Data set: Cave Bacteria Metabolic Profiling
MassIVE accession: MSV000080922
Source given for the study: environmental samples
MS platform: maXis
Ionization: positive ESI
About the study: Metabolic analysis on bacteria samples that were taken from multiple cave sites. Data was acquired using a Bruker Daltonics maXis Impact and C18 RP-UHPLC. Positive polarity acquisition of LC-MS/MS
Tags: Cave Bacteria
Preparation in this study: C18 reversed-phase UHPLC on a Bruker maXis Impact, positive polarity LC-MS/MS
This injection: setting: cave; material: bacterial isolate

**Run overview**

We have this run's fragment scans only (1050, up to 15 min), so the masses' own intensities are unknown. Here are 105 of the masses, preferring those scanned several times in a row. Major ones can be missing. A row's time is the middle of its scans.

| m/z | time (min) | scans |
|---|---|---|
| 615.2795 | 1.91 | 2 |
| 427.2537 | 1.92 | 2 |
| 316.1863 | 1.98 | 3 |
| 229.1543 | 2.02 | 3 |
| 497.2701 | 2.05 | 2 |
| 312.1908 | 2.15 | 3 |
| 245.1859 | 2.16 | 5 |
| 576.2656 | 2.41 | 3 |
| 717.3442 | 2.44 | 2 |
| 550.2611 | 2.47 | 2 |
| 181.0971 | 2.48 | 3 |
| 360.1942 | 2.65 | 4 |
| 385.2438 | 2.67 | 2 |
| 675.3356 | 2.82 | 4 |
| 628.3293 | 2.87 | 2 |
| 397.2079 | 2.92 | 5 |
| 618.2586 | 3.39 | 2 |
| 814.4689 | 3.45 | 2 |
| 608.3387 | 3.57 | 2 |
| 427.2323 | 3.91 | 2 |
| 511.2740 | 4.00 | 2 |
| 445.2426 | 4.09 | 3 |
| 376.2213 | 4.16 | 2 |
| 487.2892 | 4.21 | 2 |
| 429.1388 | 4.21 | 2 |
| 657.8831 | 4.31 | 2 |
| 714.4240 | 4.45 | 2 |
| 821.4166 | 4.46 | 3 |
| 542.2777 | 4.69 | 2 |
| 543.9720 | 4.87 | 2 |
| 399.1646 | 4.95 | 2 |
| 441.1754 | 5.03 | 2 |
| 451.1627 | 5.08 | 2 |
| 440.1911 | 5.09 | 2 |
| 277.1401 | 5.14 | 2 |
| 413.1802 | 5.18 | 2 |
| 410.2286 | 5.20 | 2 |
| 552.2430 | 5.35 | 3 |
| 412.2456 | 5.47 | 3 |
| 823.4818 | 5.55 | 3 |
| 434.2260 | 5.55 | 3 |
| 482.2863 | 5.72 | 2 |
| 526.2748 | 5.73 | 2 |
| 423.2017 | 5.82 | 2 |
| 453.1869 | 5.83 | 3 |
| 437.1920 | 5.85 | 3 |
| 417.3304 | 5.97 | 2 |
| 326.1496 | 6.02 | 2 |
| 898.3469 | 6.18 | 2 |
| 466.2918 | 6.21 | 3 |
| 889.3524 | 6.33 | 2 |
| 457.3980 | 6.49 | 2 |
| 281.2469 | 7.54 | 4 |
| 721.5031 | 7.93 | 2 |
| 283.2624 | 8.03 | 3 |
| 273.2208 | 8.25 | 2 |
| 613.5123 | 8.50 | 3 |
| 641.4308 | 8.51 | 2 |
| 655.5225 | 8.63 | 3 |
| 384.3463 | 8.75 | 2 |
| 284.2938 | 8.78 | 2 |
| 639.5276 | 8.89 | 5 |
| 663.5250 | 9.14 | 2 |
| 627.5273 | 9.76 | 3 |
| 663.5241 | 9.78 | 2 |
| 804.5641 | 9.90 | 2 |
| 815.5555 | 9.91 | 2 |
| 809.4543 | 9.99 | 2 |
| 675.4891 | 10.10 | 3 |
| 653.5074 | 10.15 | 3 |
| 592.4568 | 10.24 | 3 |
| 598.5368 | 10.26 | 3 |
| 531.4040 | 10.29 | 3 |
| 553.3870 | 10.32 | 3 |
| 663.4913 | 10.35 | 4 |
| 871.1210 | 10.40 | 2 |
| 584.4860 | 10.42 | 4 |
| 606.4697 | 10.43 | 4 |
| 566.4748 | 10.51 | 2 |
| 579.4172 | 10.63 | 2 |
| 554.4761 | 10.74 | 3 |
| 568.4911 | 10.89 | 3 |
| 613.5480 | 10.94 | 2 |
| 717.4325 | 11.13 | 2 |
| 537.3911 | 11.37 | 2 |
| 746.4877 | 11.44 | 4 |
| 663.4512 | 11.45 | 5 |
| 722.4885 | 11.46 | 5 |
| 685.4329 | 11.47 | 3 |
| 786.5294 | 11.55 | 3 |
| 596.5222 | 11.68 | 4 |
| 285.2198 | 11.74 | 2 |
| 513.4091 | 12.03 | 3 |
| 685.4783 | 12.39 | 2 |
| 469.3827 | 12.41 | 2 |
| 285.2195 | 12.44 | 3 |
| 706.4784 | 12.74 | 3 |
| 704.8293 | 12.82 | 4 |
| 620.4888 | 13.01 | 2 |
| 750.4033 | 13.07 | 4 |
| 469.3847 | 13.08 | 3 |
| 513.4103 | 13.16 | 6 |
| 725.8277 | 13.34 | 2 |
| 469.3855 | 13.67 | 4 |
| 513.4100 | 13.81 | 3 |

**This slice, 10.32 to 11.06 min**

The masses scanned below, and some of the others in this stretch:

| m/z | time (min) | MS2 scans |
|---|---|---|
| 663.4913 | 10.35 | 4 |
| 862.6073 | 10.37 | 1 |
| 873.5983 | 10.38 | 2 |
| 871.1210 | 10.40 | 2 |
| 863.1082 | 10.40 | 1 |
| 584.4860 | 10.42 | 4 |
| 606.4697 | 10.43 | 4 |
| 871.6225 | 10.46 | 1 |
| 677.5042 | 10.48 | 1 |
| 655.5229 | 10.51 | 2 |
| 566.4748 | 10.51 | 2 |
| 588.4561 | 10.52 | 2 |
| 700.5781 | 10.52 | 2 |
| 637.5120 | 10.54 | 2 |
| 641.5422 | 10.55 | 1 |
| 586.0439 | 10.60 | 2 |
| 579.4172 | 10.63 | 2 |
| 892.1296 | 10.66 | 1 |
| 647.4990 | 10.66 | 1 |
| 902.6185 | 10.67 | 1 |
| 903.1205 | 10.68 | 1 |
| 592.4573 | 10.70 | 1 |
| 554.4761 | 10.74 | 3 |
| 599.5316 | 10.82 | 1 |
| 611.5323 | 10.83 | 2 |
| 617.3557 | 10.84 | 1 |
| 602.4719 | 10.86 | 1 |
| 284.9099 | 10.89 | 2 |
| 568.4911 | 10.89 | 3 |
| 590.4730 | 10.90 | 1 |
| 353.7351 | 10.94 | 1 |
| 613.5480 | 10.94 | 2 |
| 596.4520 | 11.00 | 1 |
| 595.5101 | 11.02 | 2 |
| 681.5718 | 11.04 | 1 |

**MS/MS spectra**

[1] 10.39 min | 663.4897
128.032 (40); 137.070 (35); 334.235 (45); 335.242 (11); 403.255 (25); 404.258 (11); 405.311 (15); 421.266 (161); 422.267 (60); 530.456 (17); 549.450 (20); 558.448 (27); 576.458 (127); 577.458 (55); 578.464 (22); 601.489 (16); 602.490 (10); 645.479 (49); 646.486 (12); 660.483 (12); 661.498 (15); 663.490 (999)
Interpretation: Tentatively Topostin D (D640), CCCCCCCCCCCCCC(CC(=O)NCC(=O)NC(CO)C(=O)O)OC(=O)CCCCCCCCCCCC(C)C or a related isomer (C36H68N2O7, [M+Na]+). Confidence 0.52. Likely class: Carboxylic acids and derivatives.
Assigned peaks: 663.490 precursor; 645.479 C36H66N2NaO6+ loss of H2O; 601.489 C35H66N2NaO4+ loss of CH2O3; 421.266 C21H38N2NaO5+; 403.255 C21H36N2NaO4+; 335.242 C17H35O6+; 128.032 C3H7NNaO3+

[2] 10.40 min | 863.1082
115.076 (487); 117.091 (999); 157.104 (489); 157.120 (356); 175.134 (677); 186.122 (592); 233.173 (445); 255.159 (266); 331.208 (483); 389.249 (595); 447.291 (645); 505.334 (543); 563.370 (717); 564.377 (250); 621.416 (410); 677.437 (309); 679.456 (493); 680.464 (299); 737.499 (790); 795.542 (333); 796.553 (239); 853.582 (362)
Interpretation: No confident formula. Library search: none.

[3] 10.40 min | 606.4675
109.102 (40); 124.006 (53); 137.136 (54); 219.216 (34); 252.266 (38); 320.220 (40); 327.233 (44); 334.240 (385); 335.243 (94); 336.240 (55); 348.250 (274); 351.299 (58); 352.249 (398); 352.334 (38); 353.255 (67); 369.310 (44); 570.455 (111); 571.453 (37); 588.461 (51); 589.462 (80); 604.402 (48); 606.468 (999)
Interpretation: Ion C34H65NNaO6+, likely [M+Na]+ of C34H65NO6; structure open. Confidence 0.78. Likely class: Carboxylic acids and derivatives. This ion alone may not settle the call.
Assigned peaks: 606.468 precursor; 588.461 C34H63NNaO5+ loss of H2O; 369.310 C24H42NaO+; 348.250 C19H35NNaO3+; 336.240 C16H34NO6+; 252.266 C17H34N+; 109.102 C8H13+

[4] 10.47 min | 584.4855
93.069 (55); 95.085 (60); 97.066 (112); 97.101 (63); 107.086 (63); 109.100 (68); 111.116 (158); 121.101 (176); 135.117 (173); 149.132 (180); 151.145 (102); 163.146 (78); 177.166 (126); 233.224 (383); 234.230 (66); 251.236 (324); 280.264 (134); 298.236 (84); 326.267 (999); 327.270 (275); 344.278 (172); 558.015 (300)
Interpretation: Elutes with scan 3, and the two masses fit one molecule, C34H65NO6, as [M+Na]+ there and [M+H]+ here. So this ion is probably C34H66NO6+.
Assigned peaks: 344.278 C19H38NO4+; 326.267 C19H36NO3+; 298.236 C17H32NO3+; 280.264 C18H34NO+; 251.236 C17H31O+; 233.224 C17H29+; 177.166 C13H21+; 149.132 C11H17+; 135.117 C10H15+; 121.101 C9H13+; 111.116 C8H15+; 109.100 C8H13+; 107.086 C8H11+; 97.101 C7H13+; 97.066 C6H9O+; 95.085 C7H11+; 93.069 C7H9+
Possible structures for C34H65NO6 [M+H]+ (probability): CC(C)CCCCCCCCCCCC(CC(=O)NCC(=O)O)OC(=O)CC(O)CCCCCCCCCC(C)C (in silico) (19%); something else (81%)

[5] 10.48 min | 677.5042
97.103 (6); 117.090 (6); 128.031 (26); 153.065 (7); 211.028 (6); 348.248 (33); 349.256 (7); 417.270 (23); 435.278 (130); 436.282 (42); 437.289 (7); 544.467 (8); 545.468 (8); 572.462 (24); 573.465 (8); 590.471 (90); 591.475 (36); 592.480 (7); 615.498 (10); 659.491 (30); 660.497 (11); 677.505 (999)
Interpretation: Ion C37H70N2NaO7+, likely [M+Na]+ of C37H70N2O7; structure open. Confidence 0.97. Likely class: Carboxylic acids and derivatives.
Assigned peaks: 677.505 precursor; 659.491 C37H68N2NaO6+ loss of H2O; 590.471 C34H65NNaO5+ loss of C3H5NO2; 435.278 C22H40N2NaO5+; 417.270 C22H38N2NaO4+; 348.248 C19H35NNaO3+; 128.031 C3H7NNaO3+; 117.090 C6H13O2+; 97.103 C7H13+
Possible structures for C37H70N2O7 [M+Na]+ (probability): CC(C)CCCCCCCCCCCC(=O)OC(CCCCCCCCCCCC(C)C)CC(=O)NCC(=O)NC(CO)C(=O)O (48%); NAGlySer 15:0/17:0, CCCCCCCCCCCCCCC(=O)OC(CCCCCCCC)CCCCCCCC(=O)NCC(=O)NC(CO)C(=O)O (7%); CCCC(C)CCCCCCCCCC(CC(=O)NCC(=O)NC(CO)C(=O)O)OC(=O)CCCCCCCCCCCC(C)C (5%); something else (40%)

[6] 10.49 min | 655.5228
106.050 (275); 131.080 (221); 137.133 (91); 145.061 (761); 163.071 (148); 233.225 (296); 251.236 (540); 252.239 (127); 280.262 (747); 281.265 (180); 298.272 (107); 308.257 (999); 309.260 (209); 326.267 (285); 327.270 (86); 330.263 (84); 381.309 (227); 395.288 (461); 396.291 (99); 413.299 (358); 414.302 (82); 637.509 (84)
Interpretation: Elutes with scan 5, and the two masses fit one molecule, C37H70N2O7, as [M+Na]+ there and [M+H]+ here. The ion is then C37H71N2O7+.
Assigned peaks: 637.509 C37H69N2O6+ loss of H2O; 413.299 C22H41N2O5+; 395.288 C22H39N2O4+; 381.309 C22H41N2O3+; 330.263 C18H36NO4+; 326.267 C19H36NO3+; 308.257 C19H34NO2+; 298.272 C18H36NO2+; 280.262 C18H34NO+; 251.236 C17H31O+; 233.225 C17H29+; 163.071 C5H11N2O4+; 145.061 C5H9N2O3+; 137.133 C10H17+; 131.080 C5H11N2O2+; 106.050 C3H8NO3+
Possible structures for C37H70N2O7 [M+H]+ (probability): CC(C)CCCCCCCCCCCC(=O)OC(CCCCCCCCCCCC(C)C)CC(=O)NCC(=O)NC(CO)C(=O)O (49%); NAGlySer 15:0/17:0, CCCCCCCCCCCCCCC(=O)OC(CCCCCCCC)CCCCCCCC(=O)NCC(=O)NC(CO)C(=O)O (5%); something else (46%)

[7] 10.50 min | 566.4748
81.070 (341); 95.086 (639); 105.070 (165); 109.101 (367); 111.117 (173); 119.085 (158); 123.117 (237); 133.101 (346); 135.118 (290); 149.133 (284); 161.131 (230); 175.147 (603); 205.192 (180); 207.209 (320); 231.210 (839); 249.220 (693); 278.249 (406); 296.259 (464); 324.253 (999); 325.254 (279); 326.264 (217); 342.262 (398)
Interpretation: Ion formula probably C34H64NO5+. This ion alone may not settle the call. Confidence 0.70.
Assigned peaks: 342.262 C19H36NO4+; 324.253 C19H34NO3+; 296.259 C18H34NO2+; 278.249 C18H32NO+; 249.220 C17H29O+; 231.210 C17H27+; 207.209 C15H27+; 175.147 C13H19+; 161.131 C12H17+; 149.133 C11H17+; 135.118 C10H15+; 133.101 C10H13+; 123.117 C9H15+; 119.085 C9H11+; 111.117 C8H15+; 109.101 C8H13+; 105.070 C8H9+; 95.086 C7H11+; 81.070 C6H9+

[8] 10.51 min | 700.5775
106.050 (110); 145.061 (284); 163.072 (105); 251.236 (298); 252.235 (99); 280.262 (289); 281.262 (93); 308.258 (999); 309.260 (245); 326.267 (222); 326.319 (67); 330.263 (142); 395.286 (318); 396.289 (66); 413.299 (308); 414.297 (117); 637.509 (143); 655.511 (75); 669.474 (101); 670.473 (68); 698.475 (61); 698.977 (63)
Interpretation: Ion C39H78N3O7+, likely [M+NH4]+ of C39H74N2O7; structure open. Confidence 0.97. Likely class: Carboxylic acids and derivatives.
Assigned peaks: 637.509 C37H69N2O6+; 414.297 C21H40N3O5+; 413.299 C22H41N2O5+; 330.263 C18H36NO4+; 326.319 C19H40N3O+; 326.267 C19H36NO3+; 308.258 C19H34NO2+; 281.262 C17H33N2O+; 280.262 C18H34NO+; 251.236 C17H31O+; 163.072 C5H11N2O4+; 145.061 C5H9N2O3+; 106.050 C3H8NO3+
Possible structures for C39H74N2O7 [M+NH4]+ (probability): CC(C)CCCCCCCCCCCCCC(=O)OC(CCCCCCCCCCCC(C)C)CC(=O)NCC(=O)NC(CO)C(=O)O (28%); CCCCCCCCCCCCCCCCC(=O)OC(CCCCCCCC)CCCCCCCC(=O)NCC(=O)NC(CO)C(=O)O (11%); something else (61%)

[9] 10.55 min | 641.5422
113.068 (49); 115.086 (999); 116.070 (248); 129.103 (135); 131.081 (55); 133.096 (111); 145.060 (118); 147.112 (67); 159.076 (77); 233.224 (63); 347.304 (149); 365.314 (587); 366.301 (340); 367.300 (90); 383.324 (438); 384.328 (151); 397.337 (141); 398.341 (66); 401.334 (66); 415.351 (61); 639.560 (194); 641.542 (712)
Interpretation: Ion C37H73N2O6+, likely [M+H]+ of C37H72N2O6; structure open. Confidence 0.80.
Assigned peaks: 641.542 precursor; 415.351 C23H47N2O4+; 401.334 C22H45N2O4+; 383.324 C22H43N2O3+; 367.300 C21H39N2O3+; 366.301 C22H40NO3+; 365.314 C22H41N2O2+; 347.304 C22H39N2O+; 159.076 C6H11N2O3+; 147.112 C6H15N2O2+; 145.060 C5H9N2O3+; 133.096 C5H13N2O2+; 131.081 C5H11N2O2+; 129.103 C6H13N2O+; 116.070 C5H10NO2+; 115.086 C5H11N2O+
Possible structures for C37H72N2O6 [M+H]+ (probability): CC(C)CCCCCCCCCCCC(CC(=O)NC(CCCN)C(=O)O)OC(=O)CC(O)CCCCCCCCCC(C)C (in silico) (10%); CC(C)CCCCCCCCCCCC(O)CC(=O)NC(CCCN)C(=O)OC(CCCCCCCCCC(C)C)CC(=O)O (in silico) (4%); something else (86%)

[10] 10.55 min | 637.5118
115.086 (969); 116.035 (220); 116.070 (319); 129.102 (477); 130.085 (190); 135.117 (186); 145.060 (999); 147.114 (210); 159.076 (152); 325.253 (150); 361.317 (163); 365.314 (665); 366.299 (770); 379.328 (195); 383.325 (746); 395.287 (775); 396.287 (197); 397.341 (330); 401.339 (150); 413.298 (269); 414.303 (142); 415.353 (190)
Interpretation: Ion formula probably C37H69N2O6+. This ion alone may not settle the call. Confidence 0.68.
Assigned peaks: 413.298 C22H41N2O5+; 397.341 C23H45N2O3+; 395.287 C22H39N2O4+; 383.325 C22H43N2O3+; 379.328 C23H43N2O2+; 366.299 C22H40NO3+; 365.314 C22H41N2O2+; 325.253 C23H33O+; 159.076 C6H11N2O3+; 147.114 C6H15N2O2+; 145.060 C5H9N2O3+; 135.117 C10H15+; 130.085 C6H12NO2+; 129.102 C6H13N2O+; 116.070 C5H10NO2+; 116.035 C4H6NO3+; 115.086 C5H11N2O+

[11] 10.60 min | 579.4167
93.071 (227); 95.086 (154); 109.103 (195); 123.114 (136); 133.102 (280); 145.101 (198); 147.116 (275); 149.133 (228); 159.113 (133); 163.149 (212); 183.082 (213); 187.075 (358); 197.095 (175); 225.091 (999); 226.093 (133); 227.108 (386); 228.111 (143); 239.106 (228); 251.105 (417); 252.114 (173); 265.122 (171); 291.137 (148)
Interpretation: Low-mass fragments fit 163.149 C12H19+, 109.103 C8H13+, 93.071 C7H9+. Formula candidates: C41H55O2+ 0.35. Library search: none.

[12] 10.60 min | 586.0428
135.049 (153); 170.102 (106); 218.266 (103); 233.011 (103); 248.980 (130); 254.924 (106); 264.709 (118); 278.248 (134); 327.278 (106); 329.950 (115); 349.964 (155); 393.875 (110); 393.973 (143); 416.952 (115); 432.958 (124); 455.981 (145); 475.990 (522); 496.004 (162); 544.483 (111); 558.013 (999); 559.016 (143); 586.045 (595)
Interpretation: Losses from the precursor: C2H4 to 558.013. Formula candidates: C15H23N3NaO16P2+ 0.12. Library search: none.

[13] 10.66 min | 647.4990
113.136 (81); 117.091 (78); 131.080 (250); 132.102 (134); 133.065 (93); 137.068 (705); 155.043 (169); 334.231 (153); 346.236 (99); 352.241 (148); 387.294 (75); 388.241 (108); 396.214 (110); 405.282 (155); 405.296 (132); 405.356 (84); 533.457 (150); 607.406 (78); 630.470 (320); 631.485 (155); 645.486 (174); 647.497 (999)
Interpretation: Losses from the precursor: NH3 to 630.470. Low-mass fragments fit 131.080 C5H11N2O2+. Formula candidates: C33H67N4O8+ 0.10. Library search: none.

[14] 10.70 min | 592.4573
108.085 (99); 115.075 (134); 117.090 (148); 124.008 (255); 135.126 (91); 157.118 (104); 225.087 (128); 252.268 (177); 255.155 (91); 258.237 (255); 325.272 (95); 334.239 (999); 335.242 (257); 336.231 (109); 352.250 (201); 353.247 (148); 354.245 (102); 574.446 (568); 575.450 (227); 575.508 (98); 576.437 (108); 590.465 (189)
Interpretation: Losses from the precursor: H2O to 574.446. No confident formula. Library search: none.

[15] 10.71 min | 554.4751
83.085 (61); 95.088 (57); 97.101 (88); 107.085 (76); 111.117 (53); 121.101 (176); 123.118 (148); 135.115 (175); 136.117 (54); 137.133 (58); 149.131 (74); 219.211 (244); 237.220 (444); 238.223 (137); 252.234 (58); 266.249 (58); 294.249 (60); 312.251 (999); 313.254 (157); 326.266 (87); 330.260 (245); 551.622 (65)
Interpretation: Tentatively CC(C)CCCCCCCCCCCC(=O)OC(CCCCCCCCCCC(C)C)CC(=O)NCC(=O)O or a related isomer (C33H63NO5, [M+H]+). Confidence 0.52. Likely class: Carboxylic acids and derivatives.
Assigned peaks: 326.266 C19H36NO3+; 312.251 C18H34NO3+; 266.249 C17H32NO+; 252.234 C16H30NO+; 237.220 C16H29O+; 219.211 C16H27+; 149.131 C11H17+; 137.133 C10H17+; 135.115 C10H15+; 123.118 C9H15+; 121.101 C9H13+; 111.117 C8H15+; 107.085 C8H11+; 97.101 C7H13+; 83.085 C6H11+
Possible structures for C33H63NO5 [M+H]+ (probability): CC(C)CCCCCCCCCCCC(=O)OC(CCCCCCCCCCC(C)C)CC(=O)NCC(=O)O (10%); Topostin B-553, CCCCCCCCCCCCCC(CC(=O)NCC(=O)O)OC(=O)CCCCCCCCCCCC(C)C (8%); something else (82%)

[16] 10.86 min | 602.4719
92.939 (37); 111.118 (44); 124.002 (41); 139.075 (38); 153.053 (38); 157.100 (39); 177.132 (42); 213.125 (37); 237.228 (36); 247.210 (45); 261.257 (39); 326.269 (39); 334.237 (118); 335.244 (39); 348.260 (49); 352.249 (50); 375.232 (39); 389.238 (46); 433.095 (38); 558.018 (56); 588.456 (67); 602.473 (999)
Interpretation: Low-mass fragments fit 111.118 C8H15+. No confident formula. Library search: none.

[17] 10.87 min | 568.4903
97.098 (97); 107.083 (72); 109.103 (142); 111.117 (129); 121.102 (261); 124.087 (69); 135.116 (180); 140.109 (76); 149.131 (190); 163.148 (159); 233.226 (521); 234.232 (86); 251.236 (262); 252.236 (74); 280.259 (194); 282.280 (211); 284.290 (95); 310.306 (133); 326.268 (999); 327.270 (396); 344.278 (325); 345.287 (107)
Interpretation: Tentatively CC(C)CCCCCCCCCCCC(=O)OC(CCCCCCCCCCCC(C)C)CC(=O)NCC(=O)O or a related isomer (C34H65NO5, [M+H]+). Confidence 0.52. Likely class: Carboxylic acids and derivatives.
Assigned peaks: 344.278 C19H38NO4+; 326.268 C19H36NO3+; 282.280 C18H36NO+; 251.236 C17H31O+; 233.226 C17H29+; 163.148 C12H19+; 149.131 C11H17+; 140.109 C8H14NO+; 135.116 C10H15+; 121.102 C9H13+; 111.117 C8H15+; 109.103 C8H13+
Possible structures for C34H65NO5 [M+H]+ (probability): CC(C)CCCCCCCCCCCC(=O)OC(CCCCCCCCCCCC(C)C)CC(=O)NCC(=O)O (41%); something else (59%)

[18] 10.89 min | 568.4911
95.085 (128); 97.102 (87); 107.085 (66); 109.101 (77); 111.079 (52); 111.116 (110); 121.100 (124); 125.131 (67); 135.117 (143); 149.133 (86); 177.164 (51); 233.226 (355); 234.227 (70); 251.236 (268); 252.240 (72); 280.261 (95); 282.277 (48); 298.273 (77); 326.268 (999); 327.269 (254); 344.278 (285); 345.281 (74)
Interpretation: Tentatively CC(C)CCCCCCCCCCCC(=O)OC(CCCCCCCCCCCC(C)C)CC(=O)NCC(=O)O or a related isomer (C34H65NO5, [M+H]+). Confidence 0.52. Likely class: Carboxylic acids and derivatives.
Assigned peaks: 344.278 C19H38NO4+; 326.268 C19H36NO3+; 298.273 C18H36NO2+; 282.277 C18H36NO+; 280.261 C18H34NO+; 251.236 C17H31O+; 233.226 C17H29+; 177.164 C13H21+; 149.133 C11H17+; 135.117 C10H15+; 125.131 C9H17+; 121.100 C9H13+; 111.116 C8H15+; 111.079 C7H11O+; 109.101 C8H13+; 107.085 C8H11+; 97.102 C7H13+; 95.085 C7H11+
Possible structures for C34H65NO5 [M+H]+ (probability): CC(C)CCCCCCCCCCCC(=O)OC(CCCCCCCCCCCC(C)C)CC(=O)NCC(=O)O (41%); something else (59%)

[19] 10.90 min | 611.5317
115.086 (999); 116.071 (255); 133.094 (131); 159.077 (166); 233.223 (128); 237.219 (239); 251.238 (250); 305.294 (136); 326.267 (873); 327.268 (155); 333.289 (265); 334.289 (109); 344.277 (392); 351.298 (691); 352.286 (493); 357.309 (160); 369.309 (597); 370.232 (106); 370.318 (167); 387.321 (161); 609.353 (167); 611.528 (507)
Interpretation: Ion formula probably C36H71N2O5+. Confidence 0.66. Likely class: Carboxylic acids and derivatives.
Assigned peaks: 387.321 C21H43N2O4+; 369.309 C21H41N2O3+; 357.309 C20H41N2O3+; 352.286 C21H38NO3+; 351.298 C21H39N2O2+; 344.277 C19H38NO4+; 333.289 C21H37N2O+; 326.267 C19H36NO3+; 305.294 C20H37N2+; 251.238 C17H31O+; 237.219 C16H29O+; 233.223 C12H29N2O2+; 159.077 C6H11N2O3+; 116.071 C5H10NO2+; 115.086 C5H11N2O+
Possible structures for C36H70N2O5 [M+H]+ (probability): 5-amino-2-(7-octadecanoyloxytridecanoylamino)pentanoic acid, CCCCCCCCCCCCCCCCCC(=O)OC(CCCCCC)CCCCCC(=O)NC(CCCN)C(=O)O (10%); NAOrn 15:0/16:0, CCCCCCCCCCCCCCC(=O)OC(CCCCCCCC)CCCCCCC(=O)NC(CCCN)C(=O)O (9%); 5-amino-2-(9-dodecanoyloxynonadecanoylamino)pentanoic acid, CCCCCCCCCCCC(=O)OC(CCCCCCCCCC)CCCCCCCC(=O)NC(CCCN)C(=O)O (4%); 5-amino-2-(9-decanoyloxyhenicosanoylamino)pentanoic acid, CCCCCCCCCCCCC(CCCCCCCC(=O)NC(CCCN)C(=O)O)OC(=O)CCCCCCCCC (3%); something else (74%)

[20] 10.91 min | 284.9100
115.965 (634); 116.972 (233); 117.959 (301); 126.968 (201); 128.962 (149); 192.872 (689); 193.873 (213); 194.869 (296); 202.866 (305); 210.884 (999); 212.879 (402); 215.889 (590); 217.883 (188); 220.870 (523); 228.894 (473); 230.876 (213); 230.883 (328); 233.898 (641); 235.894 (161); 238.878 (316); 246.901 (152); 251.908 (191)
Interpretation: Likely inorganic or metal-containing ion. Confidence 0.80.

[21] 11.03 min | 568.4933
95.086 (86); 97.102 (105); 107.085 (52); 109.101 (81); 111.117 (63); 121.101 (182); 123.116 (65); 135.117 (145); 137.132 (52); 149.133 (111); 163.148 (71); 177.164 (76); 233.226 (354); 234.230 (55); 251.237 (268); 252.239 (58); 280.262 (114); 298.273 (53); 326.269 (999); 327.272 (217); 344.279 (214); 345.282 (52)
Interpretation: Tentatively CC(C)CCCCCCCCCCCC(=O)OC(CCCCCCCCCCCC(C)C)CC(=O)NCC(=O)O or a related isomer (C34H65NO5, [M+H]+). Confidence 0.52. Likely class: Carboxylic acids and derivatives.
Assigned peaks: 344.279 C19H38NO4+; 326.269 C19H36NO3+; 298.273 C18H36NO2+; 280.262 C18H34NO+; 251.237 C17H31O+; 233.226 C17H29+; 177.164 C13H21+; 163.148 C12H19+; 149.133 C11H17+; 137.132 C10H17+; 135.117 C10H15+; 123.116 C9H15+; 121.101 C9H13+; 111.117 C8H15+; 109.101 C8H13+; 107.085 C8H11+; 97.102 C7H13+; 95.086 C7H11+
Possible structures for C34H65NO5 [M+H]+ (probability): CC(C)CCCCCCCCCCCC(=O)OC(CCCCCCCCCCCC(C)C)CC(=O)NCC(=O)O (41%); something else (59%)

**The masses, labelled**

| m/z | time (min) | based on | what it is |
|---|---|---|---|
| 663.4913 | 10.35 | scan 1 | tentatively Topostin D (D640) or an isomer, C36H68N2O7 [M+Na]+ |
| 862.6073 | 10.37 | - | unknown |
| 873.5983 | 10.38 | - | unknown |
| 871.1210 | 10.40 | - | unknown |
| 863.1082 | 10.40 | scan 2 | unknown |
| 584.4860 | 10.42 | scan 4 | probably C34H65NO6 [M+H]+ |
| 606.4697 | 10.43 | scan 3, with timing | probably [M+Na]+ of the molecule that gives 584.4860 (C34H65NO6) |
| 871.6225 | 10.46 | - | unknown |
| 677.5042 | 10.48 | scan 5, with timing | probably [M+Na]+ of the molecule that gives 655.5229 (C37H70N2O7) |
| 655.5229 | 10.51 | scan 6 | probably C37H70N2O7 [M+H]+ |
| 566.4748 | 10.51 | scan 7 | tentatively C34H64NO5+ |
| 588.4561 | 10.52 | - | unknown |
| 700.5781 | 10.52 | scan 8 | probably C39H74N2O7 [M+NH4]+ |
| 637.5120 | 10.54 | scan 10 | tentatively C37H69N2O6+ |
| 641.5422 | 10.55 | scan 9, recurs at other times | probably C37H72N2O6 [M+H]+ (perhaps background, or a peak's tail) |
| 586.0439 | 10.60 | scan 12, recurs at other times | unknown (perhaps background, or a peak's tail) |
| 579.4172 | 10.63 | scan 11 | unknown |
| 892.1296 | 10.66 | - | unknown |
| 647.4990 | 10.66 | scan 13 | unknown |
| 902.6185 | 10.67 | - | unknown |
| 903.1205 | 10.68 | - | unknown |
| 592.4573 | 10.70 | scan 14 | unknown |
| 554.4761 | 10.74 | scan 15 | tentatively CC(C)CCCCCCCCCCCC(=O)OC(CCCCCCCCCCC(C)C)CC(=O)NCC(=O)O or an isomer, C33H63NO5 [M+H]+ |
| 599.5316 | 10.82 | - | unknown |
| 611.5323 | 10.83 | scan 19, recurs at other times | tentatively C36H71N2O5+ (perhaps background, or a peak's tail) |
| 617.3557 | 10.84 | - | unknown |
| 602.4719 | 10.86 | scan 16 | unknown |
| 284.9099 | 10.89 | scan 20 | probably an inorganic or metal-containing ion |
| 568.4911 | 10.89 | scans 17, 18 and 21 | tentatively CC(C)CCCCCCCCCCCC(=O)OC(CCCCCCCCCCCC(C)C)CC(=O)NCC(=O)O or an isomer, C34H65NO5 [M+H]+ |
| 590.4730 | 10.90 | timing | probably [M+Na]+ of the molecule that gives 568.4911 (C34H65NO5) |
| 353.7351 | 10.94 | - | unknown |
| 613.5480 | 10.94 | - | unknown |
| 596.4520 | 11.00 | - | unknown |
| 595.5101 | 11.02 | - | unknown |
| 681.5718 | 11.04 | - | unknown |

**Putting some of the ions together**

- At 10.42 min, 2 masses probably come from one molecule, C34H65NO6: 584.4860 [M+H]+ and 606.4697 [M+Na]+.
- At 10.51 min, 2 masses probably come from one molecule, C37H70N2O7: 655.5229 [M+H]+ and 677.5042 [M+Na]+.
- At 10.89 min, 2 masses probably come from one molecule, tentatively CC(C)CCCCCCCCCCCC(=O)OC(CCCCCCCCCCCC(C)C)CC(=O)NCC(=O)O or an isomer (C34H65NO5): 568.4911 [M+H]+ and 590.4730 [M+Na]+.